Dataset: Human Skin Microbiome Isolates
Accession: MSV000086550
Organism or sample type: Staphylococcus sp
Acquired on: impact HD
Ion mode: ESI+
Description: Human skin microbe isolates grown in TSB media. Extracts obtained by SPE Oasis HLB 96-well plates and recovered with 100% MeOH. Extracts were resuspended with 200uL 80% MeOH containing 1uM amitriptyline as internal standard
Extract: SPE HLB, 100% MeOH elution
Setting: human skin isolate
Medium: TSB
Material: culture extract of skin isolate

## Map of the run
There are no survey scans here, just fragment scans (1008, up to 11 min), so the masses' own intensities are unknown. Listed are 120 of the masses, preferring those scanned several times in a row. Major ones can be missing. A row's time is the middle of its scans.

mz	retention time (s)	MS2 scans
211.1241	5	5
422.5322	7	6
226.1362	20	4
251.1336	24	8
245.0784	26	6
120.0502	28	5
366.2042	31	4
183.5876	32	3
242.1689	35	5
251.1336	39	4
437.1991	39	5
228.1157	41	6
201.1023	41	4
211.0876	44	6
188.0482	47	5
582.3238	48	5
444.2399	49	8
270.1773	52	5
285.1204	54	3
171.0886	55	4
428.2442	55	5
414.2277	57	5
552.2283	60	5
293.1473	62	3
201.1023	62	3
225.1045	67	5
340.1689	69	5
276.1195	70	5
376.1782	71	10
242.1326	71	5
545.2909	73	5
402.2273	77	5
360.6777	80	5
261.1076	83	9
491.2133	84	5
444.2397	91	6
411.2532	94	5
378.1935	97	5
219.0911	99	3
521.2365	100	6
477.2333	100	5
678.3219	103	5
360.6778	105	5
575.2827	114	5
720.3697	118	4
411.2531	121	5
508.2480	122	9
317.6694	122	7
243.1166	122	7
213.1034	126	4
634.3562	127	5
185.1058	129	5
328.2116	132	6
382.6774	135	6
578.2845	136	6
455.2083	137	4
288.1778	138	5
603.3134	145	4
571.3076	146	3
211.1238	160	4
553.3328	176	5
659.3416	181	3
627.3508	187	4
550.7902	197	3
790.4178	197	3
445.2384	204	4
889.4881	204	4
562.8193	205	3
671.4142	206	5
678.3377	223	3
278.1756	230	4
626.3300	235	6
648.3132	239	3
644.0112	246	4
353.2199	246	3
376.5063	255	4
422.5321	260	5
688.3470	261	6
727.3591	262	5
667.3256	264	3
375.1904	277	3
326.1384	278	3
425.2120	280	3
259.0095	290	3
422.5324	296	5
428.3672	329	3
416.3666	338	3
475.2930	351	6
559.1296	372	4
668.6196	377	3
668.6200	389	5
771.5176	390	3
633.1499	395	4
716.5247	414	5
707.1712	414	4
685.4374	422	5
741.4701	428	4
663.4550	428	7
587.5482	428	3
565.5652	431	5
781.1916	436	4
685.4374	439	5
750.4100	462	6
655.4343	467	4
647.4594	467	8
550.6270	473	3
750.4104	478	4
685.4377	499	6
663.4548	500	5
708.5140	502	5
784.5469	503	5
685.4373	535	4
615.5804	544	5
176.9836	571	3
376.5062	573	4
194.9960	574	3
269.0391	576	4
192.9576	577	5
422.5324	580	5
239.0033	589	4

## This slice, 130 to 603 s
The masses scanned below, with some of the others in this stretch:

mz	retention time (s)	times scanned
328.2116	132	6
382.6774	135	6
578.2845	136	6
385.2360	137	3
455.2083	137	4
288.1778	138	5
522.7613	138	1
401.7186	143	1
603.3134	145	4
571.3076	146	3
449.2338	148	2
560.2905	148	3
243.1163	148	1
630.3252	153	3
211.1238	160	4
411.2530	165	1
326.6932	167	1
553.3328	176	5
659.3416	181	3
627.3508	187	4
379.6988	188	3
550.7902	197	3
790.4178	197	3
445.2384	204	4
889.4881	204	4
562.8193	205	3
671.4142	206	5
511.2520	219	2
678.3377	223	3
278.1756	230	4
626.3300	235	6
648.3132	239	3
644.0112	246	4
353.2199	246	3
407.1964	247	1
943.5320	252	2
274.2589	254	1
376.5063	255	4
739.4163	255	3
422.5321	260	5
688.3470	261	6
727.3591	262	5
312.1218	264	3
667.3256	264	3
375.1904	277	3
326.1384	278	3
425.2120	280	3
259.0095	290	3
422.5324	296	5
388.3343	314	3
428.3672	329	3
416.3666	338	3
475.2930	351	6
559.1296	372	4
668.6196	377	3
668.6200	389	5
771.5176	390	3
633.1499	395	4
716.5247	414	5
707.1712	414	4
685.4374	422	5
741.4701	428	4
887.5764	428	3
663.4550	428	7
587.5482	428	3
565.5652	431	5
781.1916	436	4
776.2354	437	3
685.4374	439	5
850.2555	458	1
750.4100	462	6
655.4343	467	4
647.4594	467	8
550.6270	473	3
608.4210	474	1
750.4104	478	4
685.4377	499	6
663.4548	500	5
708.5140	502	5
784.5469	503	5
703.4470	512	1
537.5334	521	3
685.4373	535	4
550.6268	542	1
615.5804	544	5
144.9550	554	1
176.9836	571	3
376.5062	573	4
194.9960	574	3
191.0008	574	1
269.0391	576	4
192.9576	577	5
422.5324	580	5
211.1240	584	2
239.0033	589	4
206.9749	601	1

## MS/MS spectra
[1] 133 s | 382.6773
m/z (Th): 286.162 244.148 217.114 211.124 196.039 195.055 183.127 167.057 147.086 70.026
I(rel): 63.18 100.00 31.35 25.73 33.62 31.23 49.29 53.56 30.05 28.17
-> Not annotated.

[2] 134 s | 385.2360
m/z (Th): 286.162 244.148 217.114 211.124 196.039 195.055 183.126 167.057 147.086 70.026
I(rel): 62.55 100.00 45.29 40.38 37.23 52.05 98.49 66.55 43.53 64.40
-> No annotation.

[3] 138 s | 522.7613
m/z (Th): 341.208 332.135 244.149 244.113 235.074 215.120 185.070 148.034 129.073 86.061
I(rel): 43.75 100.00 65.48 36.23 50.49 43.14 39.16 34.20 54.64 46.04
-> Fragments with one fitting formula: 86.061 C4H8NO+.

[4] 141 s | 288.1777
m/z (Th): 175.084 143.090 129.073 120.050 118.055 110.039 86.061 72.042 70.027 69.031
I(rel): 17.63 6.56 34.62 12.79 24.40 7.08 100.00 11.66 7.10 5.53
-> Likely magnesium adduct ion: MgC11H26N3O4+.

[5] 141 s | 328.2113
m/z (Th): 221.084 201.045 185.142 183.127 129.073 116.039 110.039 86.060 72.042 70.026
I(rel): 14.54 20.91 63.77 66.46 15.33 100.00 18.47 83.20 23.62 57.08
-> Fragments with one fitting formula: 86.060 C4H8NO+.

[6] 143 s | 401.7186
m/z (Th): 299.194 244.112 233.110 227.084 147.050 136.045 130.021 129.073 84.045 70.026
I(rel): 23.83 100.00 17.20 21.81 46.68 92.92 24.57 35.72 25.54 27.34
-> Fragments with one fitting formula: 84.045 C4H6NO+. Often a marker: 84.045 (glutamate or glutamine fragment); isomers are possible.

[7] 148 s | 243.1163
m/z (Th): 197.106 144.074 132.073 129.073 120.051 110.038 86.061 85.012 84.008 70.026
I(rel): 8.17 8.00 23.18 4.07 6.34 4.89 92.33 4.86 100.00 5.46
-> Fragments with one fitting formula: 86.061 C4H8NO+, 84.008 C3H2NO2+. Formula candidates: C11H19N2O2S+, score 0.32.

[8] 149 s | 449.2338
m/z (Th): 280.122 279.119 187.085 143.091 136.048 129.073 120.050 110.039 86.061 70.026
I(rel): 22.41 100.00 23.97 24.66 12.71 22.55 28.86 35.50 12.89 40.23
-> No annotation.

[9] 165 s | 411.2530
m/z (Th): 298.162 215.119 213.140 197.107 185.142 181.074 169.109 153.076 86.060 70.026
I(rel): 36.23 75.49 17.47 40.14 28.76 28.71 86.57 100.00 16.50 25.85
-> Fragments with one fitting formula: 153.076 C5H13O5+, 86.060 C4H8NO+.

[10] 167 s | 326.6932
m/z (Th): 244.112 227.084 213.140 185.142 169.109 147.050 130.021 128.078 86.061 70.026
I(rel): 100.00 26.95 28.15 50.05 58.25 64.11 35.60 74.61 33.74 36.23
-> Unknown.

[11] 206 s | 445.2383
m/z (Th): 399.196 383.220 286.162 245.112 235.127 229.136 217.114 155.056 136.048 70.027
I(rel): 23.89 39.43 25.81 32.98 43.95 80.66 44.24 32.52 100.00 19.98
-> Likely magnesium adduct ion: MgC17H38N2O8Na+.

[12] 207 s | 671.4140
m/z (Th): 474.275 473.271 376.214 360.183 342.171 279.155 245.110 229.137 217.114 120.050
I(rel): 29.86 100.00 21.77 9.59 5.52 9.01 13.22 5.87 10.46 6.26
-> Best ion formula, uncertain: C35H55N6O7+. This spectrum alone may not be enough to confirm it.
Peak formulas, by exact mass: 360.183: C21H22N5O+; 376.214: C22H26N5O+; 473.271: C20H37N6O7+

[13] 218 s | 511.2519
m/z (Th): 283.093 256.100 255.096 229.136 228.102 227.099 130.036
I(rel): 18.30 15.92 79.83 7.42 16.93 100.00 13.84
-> Unknown.

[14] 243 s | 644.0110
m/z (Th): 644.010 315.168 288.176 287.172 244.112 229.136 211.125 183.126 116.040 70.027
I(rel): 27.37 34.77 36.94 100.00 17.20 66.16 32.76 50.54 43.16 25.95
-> No annotation.

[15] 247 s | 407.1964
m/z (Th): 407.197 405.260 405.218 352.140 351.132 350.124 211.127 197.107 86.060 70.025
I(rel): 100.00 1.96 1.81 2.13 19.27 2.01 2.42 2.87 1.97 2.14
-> Neutral losses: C4H8 to 351.132. Fragments with one fitting formula: 86.060 C4H8NO+.

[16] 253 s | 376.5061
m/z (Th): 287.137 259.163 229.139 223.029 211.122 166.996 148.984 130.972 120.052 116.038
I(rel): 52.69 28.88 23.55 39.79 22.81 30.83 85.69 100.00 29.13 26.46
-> Reads as inorganic or metal-containing ion. A better scan would help confirm this.

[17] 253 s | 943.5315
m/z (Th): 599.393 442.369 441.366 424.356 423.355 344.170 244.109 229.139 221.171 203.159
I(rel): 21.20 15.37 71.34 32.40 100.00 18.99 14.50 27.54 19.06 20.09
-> Unknown.

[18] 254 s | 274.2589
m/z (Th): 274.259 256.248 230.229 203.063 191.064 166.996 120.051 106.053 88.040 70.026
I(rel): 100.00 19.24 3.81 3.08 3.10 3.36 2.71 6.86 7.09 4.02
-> Neutral losses: H2O to 256.248.

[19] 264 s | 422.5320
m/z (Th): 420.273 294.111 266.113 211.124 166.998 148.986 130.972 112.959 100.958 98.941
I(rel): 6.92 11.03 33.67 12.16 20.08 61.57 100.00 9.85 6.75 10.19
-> Reads as inorganic or metal-containing ion.

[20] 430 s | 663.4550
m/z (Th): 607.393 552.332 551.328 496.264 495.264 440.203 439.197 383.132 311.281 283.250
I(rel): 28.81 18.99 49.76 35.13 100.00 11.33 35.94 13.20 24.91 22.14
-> Likely Tris(2,4-di-tert-butylphenyl)phosphate, CC(C)(C)c1ccc(OP(=O)(Oc2ccc(C(C)(C)C)cc2C(C)(C)C)Oc2ccc(C(C)(C)C)cc2C(C)(C)C)c(C(C)(C)C)c1 (C42H63O4P, [M+H]+).

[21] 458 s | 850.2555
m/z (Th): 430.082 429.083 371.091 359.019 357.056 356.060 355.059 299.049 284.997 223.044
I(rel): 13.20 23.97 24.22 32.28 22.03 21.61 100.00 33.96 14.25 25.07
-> Best ion formula, uncertain: C42H44NO18+. This ion alone may not settle the call.
Peak formulas, by exact mass: 284.997: C6H7NO12+•; 371.091: C23H15O5+; 429.083: C24H15NO7+•; 430.082: C13H20NO15+

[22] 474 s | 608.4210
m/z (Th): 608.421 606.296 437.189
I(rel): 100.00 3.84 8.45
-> Best ion formula, uncertain: C31H64NO6P2+. A better scan would help confirm this.

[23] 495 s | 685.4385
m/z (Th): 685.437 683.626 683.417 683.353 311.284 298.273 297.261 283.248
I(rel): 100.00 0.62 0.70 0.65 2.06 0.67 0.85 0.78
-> Best ion formula, uncertain: C42H63NaO4P+. This ion alone may not settle the call.

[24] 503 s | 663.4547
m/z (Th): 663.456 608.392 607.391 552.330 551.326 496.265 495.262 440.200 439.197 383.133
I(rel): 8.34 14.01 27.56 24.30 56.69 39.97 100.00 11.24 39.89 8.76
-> The ion is C42H64O4P+. A better scan would help confirm this.

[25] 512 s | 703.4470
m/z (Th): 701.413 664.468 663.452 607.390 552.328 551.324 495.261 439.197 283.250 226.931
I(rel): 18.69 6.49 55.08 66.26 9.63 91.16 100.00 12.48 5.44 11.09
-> Best ion formula, uncertain: C42H65NaO5P+.

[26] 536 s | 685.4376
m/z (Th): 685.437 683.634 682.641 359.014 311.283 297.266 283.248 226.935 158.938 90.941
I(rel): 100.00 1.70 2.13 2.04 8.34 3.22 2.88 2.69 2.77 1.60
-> Best ion formula, uncertain: C42H63NaO4P+. This ion alone may not settle the call.

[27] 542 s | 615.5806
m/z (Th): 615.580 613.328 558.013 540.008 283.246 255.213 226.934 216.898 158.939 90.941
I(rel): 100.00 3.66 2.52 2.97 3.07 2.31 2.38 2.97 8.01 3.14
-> Reads as inorganic or metal-containing ion. A better scan would help confirm this.

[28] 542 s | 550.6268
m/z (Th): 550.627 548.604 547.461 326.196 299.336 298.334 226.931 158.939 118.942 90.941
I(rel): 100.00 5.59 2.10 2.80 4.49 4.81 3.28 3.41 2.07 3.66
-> Reads as inorganic or metal-containing ion.

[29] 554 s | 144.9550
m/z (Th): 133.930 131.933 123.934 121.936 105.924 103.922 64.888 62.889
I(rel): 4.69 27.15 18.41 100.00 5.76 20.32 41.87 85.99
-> Reads as inorganic or metal-containing ion.

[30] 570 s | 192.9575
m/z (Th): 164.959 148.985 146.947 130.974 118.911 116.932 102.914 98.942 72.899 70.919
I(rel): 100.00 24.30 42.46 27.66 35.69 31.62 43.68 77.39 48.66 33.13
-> Reads as inorganic or metal-containing ion.

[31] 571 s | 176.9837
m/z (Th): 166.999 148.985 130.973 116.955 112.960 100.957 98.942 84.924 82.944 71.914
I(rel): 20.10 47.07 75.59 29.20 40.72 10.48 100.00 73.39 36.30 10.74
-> Reads as inorganic or metal-containing ion.

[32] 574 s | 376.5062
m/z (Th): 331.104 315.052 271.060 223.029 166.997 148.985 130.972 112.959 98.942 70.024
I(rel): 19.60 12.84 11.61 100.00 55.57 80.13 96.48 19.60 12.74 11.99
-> Reads as inorganic or metal-containing ion. A better scan would help confirm this.

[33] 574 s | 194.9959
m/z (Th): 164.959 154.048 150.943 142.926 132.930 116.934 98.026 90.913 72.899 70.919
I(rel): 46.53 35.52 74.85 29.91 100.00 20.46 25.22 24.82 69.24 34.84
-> Reads as inorganic or metal-containing ion.

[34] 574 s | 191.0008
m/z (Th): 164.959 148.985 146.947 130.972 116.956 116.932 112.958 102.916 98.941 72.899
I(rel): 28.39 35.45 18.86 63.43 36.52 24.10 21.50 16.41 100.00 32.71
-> Reads as inorganic or metal-containing ion.

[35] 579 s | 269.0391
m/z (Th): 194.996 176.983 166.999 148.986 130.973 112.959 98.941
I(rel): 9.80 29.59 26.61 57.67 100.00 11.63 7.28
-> Reads as inorganic or metal-containing ion.

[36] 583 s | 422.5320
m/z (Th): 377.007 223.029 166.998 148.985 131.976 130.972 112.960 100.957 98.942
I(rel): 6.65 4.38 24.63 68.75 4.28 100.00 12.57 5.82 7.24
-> Reads as inorganic or metal-containing ion.

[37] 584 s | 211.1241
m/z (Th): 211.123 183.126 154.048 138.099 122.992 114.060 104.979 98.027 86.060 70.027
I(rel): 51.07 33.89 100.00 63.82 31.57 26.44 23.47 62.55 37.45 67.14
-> Not annotated.

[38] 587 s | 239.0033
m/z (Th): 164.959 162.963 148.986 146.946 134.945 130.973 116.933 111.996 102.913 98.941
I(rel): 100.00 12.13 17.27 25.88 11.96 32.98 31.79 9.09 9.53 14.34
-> Reads as inorganic or metal-containing ion.

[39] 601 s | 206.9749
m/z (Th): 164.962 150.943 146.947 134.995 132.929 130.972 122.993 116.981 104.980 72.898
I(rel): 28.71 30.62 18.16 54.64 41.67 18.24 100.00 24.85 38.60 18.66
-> Reads as inorganic or metal-containing ion.

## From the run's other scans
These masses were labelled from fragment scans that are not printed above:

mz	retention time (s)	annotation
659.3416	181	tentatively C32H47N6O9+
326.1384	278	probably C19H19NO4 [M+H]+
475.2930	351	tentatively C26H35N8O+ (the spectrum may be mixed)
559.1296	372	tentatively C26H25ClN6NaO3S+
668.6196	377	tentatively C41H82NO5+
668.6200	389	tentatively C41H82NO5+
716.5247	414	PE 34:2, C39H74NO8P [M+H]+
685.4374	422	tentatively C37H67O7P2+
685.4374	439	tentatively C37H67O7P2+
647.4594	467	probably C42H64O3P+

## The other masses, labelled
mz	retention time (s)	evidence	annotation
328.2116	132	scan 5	not assigned
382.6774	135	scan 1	not assigned
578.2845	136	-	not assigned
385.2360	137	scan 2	not assigned
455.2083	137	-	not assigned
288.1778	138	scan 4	probably a magnesium adduct ion
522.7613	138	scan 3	not assigned
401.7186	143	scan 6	not assigned
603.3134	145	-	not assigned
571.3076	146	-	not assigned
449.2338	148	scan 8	not assigned
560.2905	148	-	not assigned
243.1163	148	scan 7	not assigned
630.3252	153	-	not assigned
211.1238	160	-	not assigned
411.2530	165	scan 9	not assigned
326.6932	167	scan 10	not assigned
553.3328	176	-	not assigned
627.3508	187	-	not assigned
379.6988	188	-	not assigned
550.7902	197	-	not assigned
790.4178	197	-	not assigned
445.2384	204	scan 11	probably a magnesium adduct ion
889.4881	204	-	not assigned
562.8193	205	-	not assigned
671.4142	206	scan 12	tentatively C35H55N6O7+
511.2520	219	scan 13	not assigned
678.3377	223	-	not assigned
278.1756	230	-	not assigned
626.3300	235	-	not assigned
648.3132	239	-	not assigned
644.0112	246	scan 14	not assigned
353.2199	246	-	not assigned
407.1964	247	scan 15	not assigned
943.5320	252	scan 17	not assigned
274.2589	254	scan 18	not assigned
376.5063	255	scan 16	probably an inorganic or metal-containing ion
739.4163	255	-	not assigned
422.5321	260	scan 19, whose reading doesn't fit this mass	not assigned
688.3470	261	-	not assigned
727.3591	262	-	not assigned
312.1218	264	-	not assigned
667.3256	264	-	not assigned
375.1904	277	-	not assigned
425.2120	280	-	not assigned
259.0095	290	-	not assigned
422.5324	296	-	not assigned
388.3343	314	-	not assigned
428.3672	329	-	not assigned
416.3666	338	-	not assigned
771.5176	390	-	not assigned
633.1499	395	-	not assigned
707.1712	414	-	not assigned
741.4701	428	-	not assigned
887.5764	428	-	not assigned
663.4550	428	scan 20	likely Tris(2,4-di-tert-butylphenyl)phosphate, C42H63O4P [M+H]+, usually a lab contaminant
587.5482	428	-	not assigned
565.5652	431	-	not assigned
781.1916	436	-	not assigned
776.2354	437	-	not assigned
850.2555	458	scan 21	tentatively C42H44NO18+
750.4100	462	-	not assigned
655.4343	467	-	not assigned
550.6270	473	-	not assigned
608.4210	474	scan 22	tentatively C31H64NO6P2+
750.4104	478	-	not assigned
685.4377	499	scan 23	tentatively C42H63NaO4P+
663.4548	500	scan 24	probably C42H64O4P+
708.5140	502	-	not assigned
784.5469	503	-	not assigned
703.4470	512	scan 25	tentatively C42H65NaO5P+
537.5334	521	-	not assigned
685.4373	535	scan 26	tentatively C42H63NaO4P+
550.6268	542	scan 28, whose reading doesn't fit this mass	not assigned
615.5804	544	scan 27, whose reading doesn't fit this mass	not assigned
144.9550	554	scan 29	probably an inorganic or metal-containing ion
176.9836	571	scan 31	probably an inorganic or metal-containing ion
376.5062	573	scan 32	probably an inorganic or metal-containing ion
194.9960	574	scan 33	probably an inorganic or metal-containing ion
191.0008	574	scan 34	probably an inorganic or metal-containing ion
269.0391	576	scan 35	probably an inorganic or metal-containing ion
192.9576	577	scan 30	probably an inorganic or metal-containing ion
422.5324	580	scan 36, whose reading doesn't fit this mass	not assigned
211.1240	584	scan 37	not assigned
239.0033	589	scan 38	probably an inorganic or metal-containing ion
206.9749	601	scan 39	probably an inorganic or metal-containing ion